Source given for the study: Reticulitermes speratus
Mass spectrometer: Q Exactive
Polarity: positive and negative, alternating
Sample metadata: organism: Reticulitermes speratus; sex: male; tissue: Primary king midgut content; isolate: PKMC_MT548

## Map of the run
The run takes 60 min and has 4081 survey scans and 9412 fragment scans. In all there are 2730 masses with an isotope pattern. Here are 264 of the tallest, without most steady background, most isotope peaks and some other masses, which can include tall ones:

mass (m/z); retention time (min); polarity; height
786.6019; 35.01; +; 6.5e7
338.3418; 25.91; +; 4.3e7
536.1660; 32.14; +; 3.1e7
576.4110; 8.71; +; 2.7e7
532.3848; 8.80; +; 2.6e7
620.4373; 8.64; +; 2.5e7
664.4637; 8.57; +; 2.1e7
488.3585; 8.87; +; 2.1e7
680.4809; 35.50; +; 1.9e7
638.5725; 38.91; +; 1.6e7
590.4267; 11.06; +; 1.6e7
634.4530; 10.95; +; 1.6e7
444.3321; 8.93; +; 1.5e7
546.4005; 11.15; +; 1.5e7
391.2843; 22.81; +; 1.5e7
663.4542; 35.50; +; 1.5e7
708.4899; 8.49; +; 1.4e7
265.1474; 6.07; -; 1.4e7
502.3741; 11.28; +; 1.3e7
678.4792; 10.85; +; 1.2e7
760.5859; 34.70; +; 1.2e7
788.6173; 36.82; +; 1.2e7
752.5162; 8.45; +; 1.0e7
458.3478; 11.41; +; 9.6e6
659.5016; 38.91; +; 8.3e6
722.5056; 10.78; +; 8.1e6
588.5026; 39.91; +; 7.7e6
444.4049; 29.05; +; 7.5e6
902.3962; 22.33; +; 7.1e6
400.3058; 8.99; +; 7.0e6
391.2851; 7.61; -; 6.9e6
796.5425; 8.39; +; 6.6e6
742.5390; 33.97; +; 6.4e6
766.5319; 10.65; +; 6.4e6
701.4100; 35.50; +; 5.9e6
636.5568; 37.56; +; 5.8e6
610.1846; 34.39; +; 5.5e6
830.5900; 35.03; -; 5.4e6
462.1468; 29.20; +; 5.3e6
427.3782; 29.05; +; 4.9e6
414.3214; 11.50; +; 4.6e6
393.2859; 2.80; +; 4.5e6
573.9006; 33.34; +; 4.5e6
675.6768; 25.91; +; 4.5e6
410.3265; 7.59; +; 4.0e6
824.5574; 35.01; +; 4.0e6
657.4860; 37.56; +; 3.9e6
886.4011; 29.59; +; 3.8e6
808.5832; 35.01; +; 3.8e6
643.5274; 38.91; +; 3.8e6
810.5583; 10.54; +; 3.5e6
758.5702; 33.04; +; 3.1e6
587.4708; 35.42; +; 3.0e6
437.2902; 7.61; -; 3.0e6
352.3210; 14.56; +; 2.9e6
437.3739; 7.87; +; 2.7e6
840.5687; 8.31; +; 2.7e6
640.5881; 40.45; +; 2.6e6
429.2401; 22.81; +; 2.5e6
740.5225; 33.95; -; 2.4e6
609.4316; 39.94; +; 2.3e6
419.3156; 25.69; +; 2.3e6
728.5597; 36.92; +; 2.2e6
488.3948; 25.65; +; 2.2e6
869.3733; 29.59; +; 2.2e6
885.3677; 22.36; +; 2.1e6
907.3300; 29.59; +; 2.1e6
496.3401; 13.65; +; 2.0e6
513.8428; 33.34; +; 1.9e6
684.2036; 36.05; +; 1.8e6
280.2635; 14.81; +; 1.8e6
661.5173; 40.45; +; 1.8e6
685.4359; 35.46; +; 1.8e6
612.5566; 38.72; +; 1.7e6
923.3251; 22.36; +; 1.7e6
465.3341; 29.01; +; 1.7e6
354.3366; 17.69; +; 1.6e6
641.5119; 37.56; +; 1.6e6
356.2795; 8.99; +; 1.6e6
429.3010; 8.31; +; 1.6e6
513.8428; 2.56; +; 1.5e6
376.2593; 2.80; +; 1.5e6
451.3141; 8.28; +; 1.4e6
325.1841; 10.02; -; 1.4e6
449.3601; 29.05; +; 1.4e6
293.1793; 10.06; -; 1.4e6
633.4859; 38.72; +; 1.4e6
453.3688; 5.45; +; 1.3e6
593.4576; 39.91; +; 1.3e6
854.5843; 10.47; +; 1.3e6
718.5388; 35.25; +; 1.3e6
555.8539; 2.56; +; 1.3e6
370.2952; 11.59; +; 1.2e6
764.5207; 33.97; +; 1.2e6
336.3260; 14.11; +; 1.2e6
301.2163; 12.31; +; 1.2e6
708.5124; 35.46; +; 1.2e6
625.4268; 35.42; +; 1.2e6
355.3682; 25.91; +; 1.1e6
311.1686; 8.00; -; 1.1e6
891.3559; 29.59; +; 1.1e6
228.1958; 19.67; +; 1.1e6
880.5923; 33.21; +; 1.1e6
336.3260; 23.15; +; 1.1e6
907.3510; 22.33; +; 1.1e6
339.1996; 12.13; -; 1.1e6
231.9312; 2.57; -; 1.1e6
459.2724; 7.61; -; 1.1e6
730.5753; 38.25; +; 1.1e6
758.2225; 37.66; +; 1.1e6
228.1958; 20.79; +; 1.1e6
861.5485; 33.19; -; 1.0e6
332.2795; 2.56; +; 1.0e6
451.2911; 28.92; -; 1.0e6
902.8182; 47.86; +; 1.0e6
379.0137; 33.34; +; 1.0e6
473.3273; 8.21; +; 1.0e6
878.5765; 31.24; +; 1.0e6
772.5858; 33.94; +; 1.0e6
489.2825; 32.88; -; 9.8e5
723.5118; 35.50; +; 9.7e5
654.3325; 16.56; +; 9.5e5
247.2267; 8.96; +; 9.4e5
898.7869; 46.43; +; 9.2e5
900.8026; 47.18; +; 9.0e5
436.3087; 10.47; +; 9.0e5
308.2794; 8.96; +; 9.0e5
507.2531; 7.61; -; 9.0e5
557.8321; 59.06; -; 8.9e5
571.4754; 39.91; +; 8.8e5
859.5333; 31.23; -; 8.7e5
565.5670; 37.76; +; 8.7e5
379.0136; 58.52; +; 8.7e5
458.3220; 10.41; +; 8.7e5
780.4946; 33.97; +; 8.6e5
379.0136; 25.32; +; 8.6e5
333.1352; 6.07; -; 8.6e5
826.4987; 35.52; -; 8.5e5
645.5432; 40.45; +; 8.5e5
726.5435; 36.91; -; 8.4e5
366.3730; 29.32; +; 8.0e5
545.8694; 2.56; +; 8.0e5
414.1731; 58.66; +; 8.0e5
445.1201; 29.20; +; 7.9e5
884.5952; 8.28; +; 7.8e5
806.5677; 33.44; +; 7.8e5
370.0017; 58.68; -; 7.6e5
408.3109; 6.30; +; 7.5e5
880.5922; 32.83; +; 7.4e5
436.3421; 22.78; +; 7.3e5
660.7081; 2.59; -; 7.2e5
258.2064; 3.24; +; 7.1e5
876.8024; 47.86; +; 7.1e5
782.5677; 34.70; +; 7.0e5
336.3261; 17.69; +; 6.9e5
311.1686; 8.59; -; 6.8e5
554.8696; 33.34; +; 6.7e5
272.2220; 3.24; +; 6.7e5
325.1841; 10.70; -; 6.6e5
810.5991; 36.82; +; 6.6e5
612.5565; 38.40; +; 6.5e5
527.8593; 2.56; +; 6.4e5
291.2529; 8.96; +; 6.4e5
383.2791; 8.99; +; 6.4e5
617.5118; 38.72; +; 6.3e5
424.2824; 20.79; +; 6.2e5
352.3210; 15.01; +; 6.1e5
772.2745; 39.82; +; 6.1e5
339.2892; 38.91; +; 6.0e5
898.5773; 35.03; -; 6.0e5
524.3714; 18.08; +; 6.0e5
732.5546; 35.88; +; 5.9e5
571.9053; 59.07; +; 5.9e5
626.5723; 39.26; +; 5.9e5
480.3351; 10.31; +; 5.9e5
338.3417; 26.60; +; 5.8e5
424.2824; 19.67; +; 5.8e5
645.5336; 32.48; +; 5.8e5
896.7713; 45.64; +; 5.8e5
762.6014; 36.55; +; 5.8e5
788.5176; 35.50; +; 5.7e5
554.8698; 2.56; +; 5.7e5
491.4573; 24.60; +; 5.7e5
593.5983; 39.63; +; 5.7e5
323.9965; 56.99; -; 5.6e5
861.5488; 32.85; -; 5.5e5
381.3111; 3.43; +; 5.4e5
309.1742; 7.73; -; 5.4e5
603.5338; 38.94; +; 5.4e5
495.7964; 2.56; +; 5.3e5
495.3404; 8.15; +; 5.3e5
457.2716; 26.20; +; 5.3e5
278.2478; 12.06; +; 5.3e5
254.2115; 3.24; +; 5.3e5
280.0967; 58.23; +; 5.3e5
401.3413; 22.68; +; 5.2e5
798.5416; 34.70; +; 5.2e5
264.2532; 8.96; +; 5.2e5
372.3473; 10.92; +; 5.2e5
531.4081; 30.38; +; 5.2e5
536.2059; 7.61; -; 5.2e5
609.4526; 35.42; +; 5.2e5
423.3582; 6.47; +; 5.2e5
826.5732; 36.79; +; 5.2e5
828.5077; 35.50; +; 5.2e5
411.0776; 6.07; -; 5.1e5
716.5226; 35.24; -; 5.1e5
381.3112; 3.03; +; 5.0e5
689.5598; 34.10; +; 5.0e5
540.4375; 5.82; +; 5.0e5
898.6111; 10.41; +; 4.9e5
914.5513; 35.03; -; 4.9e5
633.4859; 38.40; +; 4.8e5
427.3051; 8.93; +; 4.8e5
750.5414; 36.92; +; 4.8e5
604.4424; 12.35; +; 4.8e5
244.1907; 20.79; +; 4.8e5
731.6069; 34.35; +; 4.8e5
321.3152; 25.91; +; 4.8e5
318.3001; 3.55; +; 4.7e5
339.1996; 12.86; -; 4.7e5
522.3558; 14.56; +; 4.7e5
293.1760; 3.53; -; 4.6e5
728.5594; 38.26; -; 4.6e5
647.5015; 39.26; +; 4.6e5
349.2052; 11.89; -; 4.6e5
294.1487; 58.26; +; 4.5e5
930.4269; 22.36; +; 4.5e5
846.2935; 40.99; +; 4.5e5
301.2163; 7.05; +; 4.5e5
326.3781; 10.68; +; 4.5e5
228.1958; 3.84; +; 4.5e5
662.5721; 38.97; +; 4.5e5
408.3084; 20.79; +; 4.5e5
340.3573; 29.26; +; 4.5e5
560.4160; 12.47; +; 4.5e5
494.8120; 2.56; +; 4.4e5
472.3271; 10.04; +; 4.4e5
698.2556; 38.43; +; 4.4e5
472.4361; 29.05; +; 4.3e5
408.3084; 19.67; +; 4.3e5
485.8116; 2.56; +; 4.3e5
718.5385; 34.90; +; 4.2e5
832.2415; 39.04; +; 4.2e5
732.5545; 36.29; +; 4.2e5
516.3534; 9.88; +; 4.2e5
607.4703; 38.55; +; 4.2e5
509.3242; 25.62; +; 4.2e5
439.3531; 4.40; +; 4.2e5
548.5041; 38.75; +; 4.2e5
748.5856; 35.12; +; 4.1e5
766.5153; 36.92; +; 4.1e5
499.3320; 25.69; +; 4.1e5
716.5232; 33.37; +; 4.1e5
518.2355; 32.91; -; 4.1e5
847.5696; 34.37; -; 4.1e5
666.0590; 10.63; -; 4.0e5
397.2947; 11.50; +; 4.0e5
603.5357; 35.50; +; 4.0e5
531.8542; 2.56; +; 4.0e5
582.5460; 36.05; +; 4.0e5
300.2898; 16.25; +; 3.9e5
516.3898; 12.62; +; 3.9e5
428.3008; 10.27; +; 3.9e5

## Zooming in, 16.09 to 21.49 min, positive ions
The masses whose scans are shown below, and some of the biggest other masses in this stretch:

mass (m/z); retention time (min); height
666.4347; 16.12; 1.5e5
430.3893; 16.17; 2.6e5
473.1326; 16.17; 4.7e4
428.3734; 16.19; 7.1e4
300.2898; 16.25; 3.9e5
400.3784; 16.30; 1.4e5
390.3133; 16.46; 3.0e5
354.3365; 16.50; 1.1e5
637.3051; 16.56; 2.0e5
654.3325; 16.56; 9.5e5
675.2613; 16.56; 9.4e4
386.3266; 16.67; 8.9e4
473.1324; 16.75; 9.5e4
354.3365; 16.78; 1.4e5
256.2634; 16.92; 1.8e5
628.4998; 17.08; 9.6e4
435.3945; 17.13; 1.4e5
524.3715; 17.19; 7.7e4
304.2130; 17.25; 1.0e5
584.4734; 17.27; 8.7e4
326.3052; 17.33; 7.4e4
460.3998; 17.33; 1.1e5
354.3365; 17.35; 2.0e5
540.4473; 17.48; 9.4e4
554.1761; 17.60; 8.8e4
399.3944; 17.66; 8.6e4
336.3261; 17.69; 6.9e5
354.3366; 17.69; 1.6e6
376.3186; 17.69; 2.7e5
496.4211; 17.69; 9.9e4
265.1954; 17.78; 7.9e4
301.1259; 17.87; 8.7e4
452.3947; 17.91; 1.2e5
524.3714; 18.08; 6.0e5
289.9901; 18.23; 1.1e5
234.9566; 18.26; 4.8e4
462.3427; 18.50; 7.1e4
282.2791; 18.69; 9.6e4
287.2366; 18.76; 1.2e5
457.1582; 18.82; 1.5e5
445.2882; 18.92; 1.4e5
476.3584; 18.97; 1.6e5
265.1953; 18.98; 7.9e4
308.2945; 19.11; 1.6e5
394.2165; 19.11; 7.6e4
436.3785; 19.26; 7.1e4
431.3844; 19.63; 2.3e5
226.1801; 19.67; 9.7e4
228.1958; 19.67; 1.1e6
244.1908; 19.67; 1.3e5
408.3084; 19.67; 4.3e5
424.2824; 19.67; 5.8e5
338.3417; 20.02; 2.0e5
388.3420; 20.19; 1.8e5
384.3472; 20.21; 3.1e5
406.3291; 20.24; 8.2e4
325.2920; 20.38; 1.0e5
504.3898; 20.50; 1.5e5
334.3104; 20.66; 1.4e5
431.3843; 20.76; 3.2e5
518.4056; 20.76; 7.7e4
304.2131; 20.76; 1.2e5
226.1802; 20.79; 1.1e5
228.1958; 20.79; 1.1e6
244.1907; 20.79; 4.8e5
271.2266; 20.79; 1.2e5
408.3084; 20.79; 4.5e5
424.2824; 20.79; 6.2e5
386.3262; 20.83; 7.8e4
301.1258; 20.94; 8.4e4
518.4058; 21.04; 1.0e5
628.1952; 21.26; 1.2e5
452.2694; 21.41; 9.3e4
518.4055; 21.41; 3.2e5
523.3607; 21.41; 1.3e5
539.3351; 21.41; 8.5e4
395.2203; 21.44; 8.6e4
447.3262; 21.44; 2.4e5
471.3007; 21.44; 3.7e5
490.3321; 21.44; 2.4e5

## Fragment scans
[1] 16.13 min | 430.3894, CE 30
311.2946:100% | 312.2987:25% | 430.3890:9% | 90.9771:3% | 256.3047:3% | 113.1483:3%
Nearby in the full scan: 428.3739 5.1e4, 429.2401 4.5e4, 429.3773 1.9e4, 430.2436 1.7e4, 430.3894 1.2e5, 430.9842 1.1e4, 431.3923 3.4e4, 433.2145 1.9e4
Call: [M]+ of C25H52NO4; a weak lead is bis(2-hydroxyethyl)-methyl-(2-octadecanoyloxyethyl)azanium, CCCCCCCCCCCCCCCCCC(=O)OCC[N+](C)(CCO)CCO or something close to it.

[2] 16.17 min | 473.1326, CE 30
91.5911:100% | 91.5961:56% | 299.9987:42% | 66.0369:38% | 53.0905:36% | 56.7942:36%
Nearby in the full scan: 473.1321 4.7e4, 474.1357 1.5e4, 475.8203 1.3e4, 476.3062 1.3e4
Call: Ion formula probably C21H26KN2O8+. This ion alone may not settle the call. Much of the strong signal is not assigned to this ion.

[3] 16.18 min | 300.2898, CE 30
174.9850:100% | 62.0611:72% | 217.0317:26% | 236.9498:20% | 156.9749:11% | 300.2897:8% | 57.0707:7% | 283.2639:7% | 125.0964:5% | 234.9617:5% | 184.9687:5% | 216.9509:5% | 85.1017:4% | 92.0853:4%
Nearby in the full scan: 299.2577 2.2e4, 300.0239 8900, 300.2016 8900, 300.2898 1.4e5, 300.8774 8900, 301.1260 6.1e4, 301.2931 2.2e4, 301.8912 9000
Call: Level 3: NAE 16:0 | C18H37NO2 | [M+H]+. The spectrum gives chain length, not branching or attachment site.

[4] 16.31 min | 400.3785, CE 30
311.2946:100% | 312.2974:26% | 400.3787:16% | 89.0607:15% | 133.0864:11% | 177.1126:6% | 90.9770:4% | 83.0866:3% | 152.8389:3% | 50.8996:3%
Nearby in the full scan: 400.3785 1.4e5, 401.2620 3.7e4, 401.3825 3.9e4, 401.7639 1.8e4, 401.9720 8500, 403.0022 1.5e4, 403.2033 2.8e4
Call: [M]+ of C24H50NO3; a weak lead is 2-hydroxyethyl-dimethyl-(2-octadecanoyloxyethyl)azanium, CCCCCCCCCCCCCCCCCC(=O)OCC[N+](C)(C)CCO or something close to it.
Possible structures for C24H50NO3 [M]+ (probability):
2-hydroxyethyl-dimethyl-(2-octadecanoyloxyethyl)azanium, CCCCCCCCCCCCCCCCCC(=O)OCC[N+](C)(C)CCO 0.42
none of these 0.58

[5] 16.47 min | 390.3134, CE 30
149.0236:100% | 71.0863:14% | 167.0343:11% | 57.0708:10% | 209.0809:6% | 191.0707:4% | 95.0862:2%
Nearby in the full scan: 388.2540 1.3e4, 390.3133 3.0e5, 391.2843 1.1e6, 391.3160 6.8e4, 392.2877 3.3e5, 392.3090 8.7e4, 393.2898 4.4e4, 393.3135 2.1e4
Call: Formula candidates: C21H45NO3P+, score 0.10.

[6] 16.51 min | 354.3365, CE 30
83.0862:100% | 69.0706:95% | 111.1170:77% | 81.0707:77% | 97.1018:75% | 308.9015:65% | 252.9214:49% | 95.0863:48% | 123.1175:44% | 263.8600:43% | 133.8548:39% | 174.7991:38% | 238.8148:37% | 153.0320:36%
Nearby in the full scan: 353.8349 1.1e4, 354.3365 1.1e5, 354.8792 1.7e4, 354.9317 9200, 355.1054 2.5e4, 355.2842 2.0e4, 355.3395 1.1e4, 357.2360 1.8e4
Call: The ion is C22H44NO2+.

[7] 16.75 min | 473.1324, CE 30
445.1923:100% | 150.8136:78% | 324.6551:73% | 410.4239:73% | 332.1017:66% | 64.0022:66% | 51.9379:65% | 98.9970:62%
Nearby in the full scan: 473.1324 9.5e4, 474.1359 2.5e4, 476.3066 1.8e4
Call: The ion is C21H26KN2O8+. This ion alone may not settle the call. Much of the strong signal is not assigned to this ion.

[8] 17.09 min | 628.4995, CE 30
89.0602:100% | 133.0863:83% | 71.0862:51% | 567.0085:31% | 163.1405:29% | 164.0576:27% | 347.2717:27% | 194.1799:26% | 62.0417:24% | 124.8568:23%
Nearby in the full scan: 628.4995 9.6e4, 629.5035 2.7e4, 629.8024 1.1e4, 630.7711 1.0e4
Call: Ion C32H70NO10+, likely [M+NH4]+ of C32H66O10; structure open. Class: Organooxygen compounds.
Possible structures for C32H66O10 [M+NH4]+ (probability):
CCCCCCCCCCCCCCOCCOCCOCCOCCOCCOCCOCCOCCOCCO 0.43
CCCCCCCOCCOCCOCCOCCOCCOCCOCCOCCOCCOCCCCCCC 0.10
CCCCCCCCCCCCOCCCCOCCOCCOCCOCCOCCOCCOCCOCCO 0.06
CCCCCCCCOCCOCCOCCOCCOCCOCCOCCOCCOCCOCCCCCC 0.04
CCCCCCCCCCOCCOCCOCCOCCOCCOCCOCCOCCOCCOCCCC 0.04
none of these 0.33

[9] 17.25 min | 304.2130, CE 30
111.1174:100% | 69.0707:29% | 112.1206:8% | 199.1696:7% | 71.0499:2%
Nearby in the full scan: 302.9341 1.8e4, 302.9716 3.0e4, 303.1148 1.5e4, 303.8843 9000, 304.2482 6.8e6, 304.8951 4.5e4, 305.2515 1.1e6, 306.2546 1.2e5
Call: No confident match or formula. The spectrum may be mixed.

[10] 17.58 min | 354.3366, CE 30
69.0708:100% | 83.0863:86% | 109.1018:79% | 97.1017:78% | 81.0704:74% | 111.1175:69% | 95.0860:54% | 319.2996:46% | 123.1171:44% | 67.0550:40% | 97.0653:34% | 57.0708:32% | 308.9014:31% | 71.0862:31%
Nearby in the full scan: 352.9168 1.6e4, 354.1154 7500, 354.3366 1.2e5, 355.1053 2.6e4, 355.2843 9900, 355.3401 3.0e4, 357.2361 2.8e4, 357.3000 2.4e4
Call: The ion is C22H44NO2+.

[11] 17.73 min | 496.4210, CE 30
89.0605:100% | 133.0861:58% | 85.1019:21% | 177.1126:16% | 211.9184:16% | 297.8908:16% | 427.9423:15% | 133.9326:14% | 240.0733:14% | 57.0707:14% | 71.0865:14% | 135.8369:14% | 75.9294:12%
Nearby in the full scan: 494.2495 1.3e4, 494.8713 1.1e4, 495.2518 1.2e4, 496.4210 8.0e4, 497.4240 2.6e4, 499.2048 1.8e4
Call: Ion formula probably C26H58NO7+. The call may need more than this one scan.
Possible structures for C26H54O7 [M+NH4]+ (probability):
3,6,9,12,15,18-Hexaoxadotriacontan-1-ol, CCCCCCCCCCCCCCOCCOCCOCCOCCOCCOCCO 0.28
CCCCCCCCCCCCC(C)OCCOCCOCCOCCOCCOCCO (in silico) 0.05
none of these 0.67

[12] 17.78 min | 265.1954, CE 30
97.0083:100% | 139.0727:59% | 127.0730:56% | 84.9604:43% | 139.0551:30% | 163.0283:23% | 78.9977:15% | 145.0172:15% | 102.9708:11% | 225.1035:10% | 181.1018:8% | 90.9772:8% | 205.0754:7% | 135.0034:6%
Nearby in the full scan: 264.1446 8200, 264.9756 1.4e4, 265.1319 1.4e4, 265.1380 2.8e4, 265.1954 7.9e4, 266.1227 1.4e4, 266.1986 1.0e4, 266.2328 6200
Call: No annotation.

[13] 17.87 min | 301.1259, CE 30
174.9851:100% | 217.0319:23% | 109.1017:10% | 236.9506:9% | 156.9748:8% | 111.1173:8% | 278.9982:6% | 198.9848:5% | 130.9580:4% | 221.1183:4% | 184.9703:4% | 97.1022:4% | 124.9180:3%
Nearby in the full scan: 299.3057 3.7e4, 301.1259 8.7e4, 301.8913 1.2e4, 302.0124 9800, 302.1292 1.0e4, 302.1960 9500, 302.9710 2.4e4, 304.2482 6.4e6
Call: Formula candidates: C12H22NaO7+, score 0.54; C18H21O2S+, score 0.35. If right, neutral C12H22O7, [M+Na]+.

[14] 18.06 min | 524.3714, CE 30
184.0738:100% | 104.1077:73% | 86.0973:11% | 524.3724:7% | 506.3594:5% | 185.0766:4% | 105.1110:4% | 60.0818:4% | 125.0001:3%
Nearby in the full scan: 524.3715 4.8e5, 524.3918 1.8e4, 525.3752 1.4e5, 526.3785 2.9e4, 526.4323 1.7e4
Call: Level 3: LPC 18:0 | C26H54NO7P | [M+H]+.

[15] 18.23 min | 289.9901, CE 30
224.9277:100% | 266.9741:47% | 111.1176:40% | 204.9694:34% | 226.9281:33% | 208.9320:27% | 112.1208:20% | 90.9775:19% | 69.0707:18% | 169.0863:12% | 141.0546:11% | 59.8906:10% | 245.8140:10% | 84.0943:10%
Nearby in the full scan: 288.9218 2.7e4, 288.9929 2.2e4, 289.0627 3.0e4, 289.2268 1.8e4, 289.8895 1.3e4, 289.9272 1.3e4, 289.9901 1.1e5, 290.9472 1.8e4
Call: Likely inorganic or metal-containing ion.

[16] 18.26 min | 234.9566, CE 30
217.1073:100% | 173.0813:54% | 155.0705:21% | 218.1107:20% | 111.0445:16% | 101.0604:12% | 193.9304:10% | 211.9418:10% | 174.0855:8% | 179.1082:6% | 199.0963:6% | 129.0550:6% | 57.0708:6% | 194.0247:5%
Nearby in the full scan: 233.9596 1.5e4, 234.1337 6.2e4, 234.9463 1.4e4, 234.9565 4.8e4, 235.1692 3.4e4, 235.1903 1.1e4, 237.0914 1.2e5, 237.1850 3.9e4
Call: Unassigned. The spectrum may be mixed.

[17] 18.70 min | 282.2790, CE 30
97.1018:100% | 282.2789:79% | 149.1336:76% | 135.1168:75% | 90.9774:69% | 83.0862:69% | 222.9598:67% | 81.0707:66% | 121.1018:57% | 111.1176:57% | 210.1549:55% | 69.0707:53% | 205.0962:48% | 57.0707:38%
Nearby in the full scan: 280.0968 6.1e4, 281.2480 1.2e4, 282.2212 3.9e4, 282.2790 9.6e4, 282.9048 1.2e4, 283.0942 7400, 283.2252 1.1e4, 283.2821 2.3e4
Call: The ion is C18H36NO+.

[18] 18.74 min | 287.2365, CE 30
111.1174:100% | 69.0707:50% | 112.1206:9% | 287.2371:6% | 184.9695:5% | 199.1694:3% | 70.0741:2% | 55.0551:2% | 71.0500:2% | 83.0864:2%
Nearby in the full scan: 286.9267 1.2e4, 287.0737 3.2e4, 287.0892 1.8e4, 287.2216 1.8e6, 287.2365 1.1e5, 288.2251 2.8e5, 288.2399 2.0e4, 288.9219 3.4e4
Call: Ion formula probably C20H31O+. The spectrum may be mixed.

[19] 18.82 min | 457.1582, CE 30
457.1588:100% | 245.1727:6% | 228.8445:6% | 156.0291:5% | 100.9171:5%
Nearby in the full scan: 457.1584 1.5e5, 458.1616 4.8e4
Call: The ion is C21H26N2NaO8+. This ion alone may not settle the call.

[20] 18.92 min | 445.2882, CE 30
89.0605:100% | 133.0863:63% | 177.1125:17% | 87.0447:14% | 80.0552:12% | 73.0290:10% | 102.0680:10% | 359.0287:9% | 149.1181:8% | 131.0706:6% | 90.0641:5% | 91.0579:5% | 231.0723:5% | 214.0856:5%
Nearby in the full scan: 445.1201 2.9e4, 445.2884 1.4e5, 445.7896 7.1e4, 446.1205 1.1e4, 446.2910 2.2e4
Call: Unassigned.

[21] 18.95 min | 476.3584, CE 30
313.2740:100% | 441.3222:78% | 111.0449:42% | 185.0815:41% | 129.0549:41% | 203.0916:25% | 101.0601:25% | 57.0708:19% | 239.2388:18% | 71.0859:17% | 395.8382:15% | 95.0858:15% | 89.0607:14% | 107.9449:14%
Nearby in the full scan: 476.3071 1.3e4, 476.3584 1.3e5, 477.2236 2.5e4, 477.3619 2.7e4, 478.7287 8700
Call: Ion formula probably C25H50NO7+.

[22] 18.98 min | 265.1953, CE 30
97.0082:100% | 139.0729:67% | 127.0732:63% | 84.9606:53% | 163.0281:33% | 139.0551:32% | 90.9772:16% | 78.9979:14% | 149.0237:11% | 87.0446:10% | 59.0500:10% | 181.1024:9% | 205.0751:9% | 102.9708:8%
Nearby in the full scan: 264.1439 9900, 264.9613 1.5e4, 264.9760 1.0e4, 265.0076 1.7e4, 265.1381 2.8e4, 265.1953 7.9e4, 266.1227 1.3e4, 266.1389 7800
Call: Unknown.

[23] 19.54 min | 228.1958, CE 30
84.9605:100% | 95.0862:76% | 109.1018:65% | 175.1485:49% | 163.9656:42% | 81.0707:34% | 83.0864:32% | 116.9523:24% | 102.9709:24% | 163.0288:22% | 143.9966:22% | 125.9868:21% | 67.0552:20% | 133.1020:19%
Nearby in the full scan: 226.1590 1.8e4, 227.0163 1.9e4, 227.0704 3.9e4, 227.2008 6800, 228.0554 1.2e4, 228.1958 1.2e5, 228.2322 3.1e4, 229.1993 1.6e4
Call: The ion is C13H26NO2+.

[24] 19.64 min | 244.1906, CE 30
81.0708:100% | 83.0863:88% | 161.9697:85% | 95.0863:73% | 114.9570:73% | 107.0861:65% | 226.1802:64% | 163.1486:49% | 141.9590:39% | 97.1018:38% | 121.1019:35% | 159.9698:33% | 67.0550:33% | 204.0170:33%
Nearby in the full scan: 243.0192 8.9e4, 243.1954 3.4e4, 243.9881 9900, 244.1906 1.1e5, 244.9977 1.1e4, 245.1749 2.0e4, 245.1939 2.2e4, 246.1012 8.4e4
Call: The ion is C13H26NO3+.

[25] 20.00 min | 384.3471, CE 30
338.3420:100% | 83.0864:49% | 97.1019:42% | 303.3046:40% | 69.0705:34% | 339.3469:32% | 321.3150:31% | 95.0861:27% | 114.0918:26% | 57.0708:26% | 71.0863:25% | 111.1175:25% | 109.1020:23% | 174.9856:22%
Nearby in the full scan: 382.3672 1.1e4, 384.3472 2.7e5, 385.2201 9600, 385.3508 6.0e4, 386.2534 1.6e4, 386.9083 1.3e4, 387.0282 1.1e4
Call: Ion C23H46NO3+, likely [M+H]+ of C23H45NO3; structure open.
Possible structures for C23H45NO3 [M+H]+ (probability):
23-amino-23-oxotricosanoic acid, NC(=O)CCCCCCCCCCCCCCCCCCCCCC(=O)O 0.14
none of these 0.86

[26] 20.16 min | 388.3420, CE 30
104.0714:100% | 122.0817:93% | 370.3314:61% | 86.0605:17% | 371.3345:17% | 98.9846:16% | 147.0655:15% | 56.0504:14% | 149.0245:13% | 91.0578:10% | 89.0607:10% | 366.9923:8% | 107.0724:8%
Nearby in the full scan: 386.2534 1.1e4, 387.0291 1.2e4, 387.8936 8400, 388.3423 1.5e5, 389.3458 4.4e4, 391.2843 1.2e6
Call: Ion C22H46NO4+, likely [M+H]+ of C22H45NO4; structure open. Class: Fatty Acyls.
Possible structures for C22H45NO4 [M+H]+ (probability):
[bis(2-hydroxyethyl)amino] octadecanoate, CCCCCCCCCCCCCCCCCC(=O)ON(CCO)CCO 0.17
[2-amino-3-hydroxy-2-(hydroxymethyl)propyl] octadecanoate, CCCCCCCCCCCCCCCCCC(=O)OCC(N)(CO)CO 0.15
none of these 0.68

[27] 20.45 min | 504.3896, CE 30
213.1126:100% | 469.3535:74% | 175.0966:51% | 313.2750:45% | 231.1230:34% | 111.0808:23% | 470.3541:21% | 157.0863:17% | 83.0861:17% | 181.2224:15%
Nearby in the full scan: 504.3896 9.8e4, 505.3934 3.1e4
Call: The ion is C27H54NO7+. Class: Glycerolipids.

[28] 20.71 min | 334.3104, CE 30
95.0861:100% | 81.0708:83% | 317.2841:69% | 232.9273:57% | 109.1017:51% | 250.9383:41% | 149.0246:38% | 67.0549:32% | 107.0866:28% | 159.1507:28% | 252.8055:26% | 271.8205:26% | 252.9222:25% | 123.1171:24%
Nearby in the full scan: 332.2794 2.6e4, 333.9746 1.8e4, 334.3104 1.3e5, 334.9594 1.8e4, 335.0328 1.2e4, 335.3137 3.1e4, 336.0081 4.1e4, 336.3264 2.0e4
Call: The ion is C22H40NO+. This scan alone may not settle the call.

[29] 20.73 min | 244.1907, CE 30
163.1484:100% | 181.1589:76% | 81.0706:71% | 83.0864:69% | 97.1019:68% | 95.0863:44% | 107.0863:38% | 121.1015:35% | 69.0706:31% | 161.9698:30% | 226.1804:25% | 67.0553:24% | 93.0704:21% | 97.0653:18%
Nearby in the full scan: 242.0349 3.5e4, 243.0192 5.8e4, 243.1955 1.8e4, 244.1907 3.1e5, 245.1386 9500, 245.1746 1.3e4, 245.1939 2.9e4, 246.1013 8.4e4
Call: Ion C13H26NO3+, likely [M+H]+ of C13H25NO3; structure open. Class: Fatty Acyls.
Possible structures for C13H25NO3 [M+H]+ (probability):
13-amino-13-oxotridecanoic acid, NC(=O)CCCCCCCCCCCC(=O)O (in silico) 0.13
none of these 0.87

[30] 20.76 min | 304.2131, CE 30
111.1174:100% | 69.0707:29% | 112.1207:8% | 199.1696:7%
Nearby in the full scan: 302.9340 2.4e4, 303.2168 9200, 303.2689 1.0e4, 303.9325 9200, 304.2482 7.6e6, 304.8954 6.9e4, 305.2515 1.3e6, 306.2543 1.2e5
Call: Unknown. The spectrum may be mixed.

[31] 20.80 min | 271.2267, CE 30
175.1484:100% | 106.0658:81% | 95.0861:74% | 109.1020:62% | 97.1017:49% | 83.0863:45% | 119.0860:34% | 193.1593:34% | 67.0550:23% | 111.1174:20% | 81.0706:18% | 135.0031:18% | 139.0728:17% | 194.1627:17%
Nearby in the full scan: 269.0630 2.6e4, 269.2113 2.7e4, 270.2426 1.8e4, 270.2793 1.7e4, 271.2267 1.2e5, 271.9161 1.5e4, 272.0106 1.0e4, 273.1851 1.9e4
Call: The ion is C16H31O3+.

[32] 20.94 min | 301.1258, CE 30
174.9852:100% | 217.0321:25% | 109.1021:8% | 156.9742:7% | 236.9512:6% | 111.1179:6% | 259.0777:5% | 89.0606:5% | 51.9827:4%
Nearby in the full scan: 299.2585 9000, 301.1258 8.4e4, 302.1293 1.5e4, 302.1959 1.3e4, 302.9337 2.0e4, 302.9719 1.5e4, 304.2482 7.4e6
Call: Formula candidates: C12H22NaO7+, score 0.32; C18H21O2S+, score 0.31.

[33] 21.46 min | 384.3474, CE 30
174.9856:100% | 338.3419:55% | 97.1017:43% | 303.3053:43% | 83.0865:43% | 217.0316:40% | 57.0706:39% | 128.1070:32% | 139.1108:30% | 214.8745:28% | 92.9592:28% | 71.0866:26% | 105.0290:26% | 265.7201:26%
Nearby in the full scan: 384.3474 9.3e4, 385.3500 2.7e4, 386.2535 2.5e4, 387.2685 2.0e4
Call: The ion is C23H46NO3+.
Possible structures for C23H45NO3 [M+H]+ (probability):
Serinolamide A, CCCCCCCCCCCCCC=CCCC(=O)N(C)C(CO)COC 0.20
none of these 0.80

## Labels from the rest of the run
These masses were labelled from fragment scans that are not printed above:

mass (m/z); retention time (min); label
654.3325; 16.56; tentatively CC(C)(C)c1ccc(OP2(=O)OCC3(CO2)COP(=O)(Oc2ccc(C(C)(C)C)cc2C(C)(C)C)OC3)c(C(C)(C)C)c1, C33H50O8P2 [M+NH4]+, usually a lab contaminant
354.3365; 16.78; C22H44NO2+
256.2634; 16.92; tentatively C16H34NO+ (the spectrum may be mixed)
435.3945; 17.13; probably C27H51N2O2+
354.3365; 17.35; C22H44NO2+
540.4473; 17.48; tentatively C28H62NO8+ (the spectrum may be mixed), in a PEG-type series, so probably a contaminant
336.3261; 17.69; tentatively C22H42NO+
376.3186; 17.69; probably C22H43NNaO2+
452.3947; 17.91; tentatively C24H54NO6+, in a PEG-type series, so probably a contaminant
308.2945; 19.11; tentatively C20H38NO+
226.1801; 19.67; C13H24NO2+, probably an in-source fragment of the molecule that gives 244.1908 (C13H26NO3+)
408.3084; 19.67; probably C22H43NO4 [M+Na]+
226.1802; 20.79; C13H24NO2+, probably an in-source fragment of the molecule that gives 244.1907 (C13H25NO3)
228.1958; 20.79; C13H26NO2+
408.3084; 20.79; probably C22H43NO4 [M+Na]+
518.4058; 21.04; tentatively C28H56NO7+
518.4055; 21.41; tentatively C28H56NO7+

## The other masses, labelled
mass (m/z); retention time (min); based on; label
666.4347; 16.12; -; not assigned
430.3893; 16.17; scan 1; tentatively bis(2-hydroxyethyl)-methyl-(2-octadecanoyloxyethyl)azanium or an isomer, C25H52NO4 [M]+, usually a lab contaminant
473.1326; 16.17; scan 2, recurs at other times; tentatively C21H26KN2O8+ (the spectrum may be mixed) (perhaps background, or a peak's tail)
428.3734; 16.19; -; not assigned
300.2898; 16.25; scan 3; NAE 16:0, C18H37NO2 [M+H]+
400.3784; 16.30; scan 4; tentatively 2-hydroxyethyl-dimethyl-(2-octadecanoyloxyethyl)azanium or an isomer, C24H50NO3 [M]+, usually a lab contaminant
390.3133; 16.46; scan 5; not assigned
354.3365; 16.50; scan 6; C22H44NO2+
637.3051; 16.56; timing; probably [M+H]+ of the molecule that gives 654.3325 (C33H50O8P2), usually a lab contaminant
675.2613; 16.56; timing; probably [M+K]+ of the molecule that gives 654.3325 (C33H50O8P2), usually a lab contaminant
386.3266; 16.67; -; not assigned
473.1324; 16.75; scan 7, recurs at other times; probably C21H26KN2O8+ (the spectrum may be mixed) (perhaps background, or a peak's tail)
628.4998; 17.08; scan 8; probably C32H66O10 [M+NH4]+, in a PEG-type series, so probably a contaminant
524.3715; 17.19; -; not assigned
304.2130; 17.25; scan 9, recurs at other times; not assigned (perhaps background, or a peak's tail)
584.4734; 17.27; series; likely an ethoxylated polymer, in a series 44.026 Da apart in neutral mass
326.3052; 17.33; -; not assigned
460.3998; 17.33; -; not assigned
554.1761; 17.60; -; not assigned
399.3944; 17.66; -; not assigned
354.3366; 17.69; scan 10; C22H44NO2+
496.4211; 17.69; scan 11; tentatively C26H58NO7+, in a PEG-type series, so probably a contaminant
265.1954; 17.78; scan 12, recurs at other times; not assigned (perhaps background, or a peak's tail)
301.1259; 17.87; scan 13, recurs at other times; not assigned (perhaps background, or a peak's tail)
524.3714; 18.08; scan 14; LPC 18:0, C26H54NO7P [M+H]+
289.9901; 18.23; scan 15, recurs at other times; probably an inorganic or metal-containing ion (perhaps background, or a peak's tail)
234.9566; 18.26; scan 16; not assigned
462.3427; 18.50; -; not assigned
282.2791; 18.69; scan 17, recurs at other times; C18H36NO+ (perhaps background, or a peak's tail)
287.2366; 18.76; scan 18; tentatively C20H31O+ (the spectrum may be mixed)
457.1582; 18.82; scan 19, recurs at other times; probably C21H26N2NaO8+ (perhaps background, or a peak's tail)
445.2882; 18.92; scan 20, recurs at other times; not assigned (perhaps background, or a peak's tail)
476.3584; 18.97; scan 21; tentatively C25H50NO7+
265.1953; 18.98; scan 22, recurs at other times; not assigned (perhaps background, or a peak's tail)
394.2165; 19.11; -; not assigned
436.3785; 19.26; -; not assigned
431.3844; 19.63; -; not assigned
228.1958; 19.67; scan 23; C13H26NO2+
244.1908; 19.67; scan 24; C13H26NO3+
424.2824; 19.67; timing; probably [M+K]+ of the molecule that gives 408.3084 (C22H43NO4)
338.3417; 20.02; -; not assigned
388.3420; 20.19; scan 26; probably C22H45NO4 [M+H]+
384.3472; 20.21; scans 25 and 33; probably C23H45NO3 [M+H]+
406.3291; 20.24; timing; probably [M+Na]+ of the molecule that gives 384.3472 (C23H45NO3)
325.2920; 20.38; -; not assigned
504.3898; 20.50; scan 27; C27H54NO7+
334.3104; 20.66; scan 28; probably C22H40NO+
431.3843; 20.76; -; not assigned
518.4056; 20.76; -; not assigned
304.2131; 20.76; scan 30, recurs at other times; not assigned (perhaps background, or a peak's tail)
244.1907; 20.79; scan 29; probably C13H25NO3 [M+H]+
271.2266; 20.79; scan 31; C16H31O3+
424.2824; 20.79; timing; probably [M+K]+ of the molecule that gives 408.3084 (C22H43NO4)
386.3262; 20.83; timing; probably [M+H]+ of the molecule that gives 408.3084 (C22H43NO4)
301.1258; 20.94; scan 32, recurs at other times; not assigned (perhaps background, or a peak's tail)
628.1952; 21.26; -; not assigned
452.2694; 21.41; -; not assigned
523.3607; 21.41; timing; probably [M+Na]+ of the molecule that gives 518.4055 (tentatively C28H52O7)
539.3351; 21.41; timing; probably [M+K]+ of the molecule that gives 518.4055 (tentatively C28H52O7)
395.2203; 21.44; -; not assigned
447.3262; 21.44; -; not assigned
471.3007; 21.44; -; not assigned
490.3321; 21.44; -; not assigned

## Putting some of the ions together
- At 16.56 min, 3 masses probably come from one molecule, tentatively CC(C)(C)c1ccc(OP2(=O)OCC3(CO2)COP(=O)(Oc2ccc(C(C)(C)C)cc2C(C)(C)C)OC3)c(C(C)(C)C)c1 (C33H50O8P2), usually a lab contaminant: 654.3325 [M+NH4]+, 637.3051 [M+H]+ and 675.2613 [M+K]+.
- At 19.67 min, 2 masses probably come from one molecule, C22H43NO4: 408.3084 [M+Na]+ and 424.2824 [M+K]+.
- At 20.21 min, 2 masses probably come from one molecule, C23H45NO3: 384.3472 [M+H]+ and 406.3291 [M+Na]+.
- At 20.79 min, 2 masses probably come from one molecule, C13H25NO3: 244.1907 [M+H]+ and 226.1802 fragment.
- At 20.79 min, 3 masses probably come from one molecule, C22H43NO4: 408.3084 [M+Na]+, 386.3262 [M+H]+ and 424.2824 [M+K]+.
- At 21.41 min, 3 masses probably come from one molecule, C28H52O7: 518.4055 [M+NH4]+, 523.3607 [M+Na]+ and 539.3351 [M+K]+.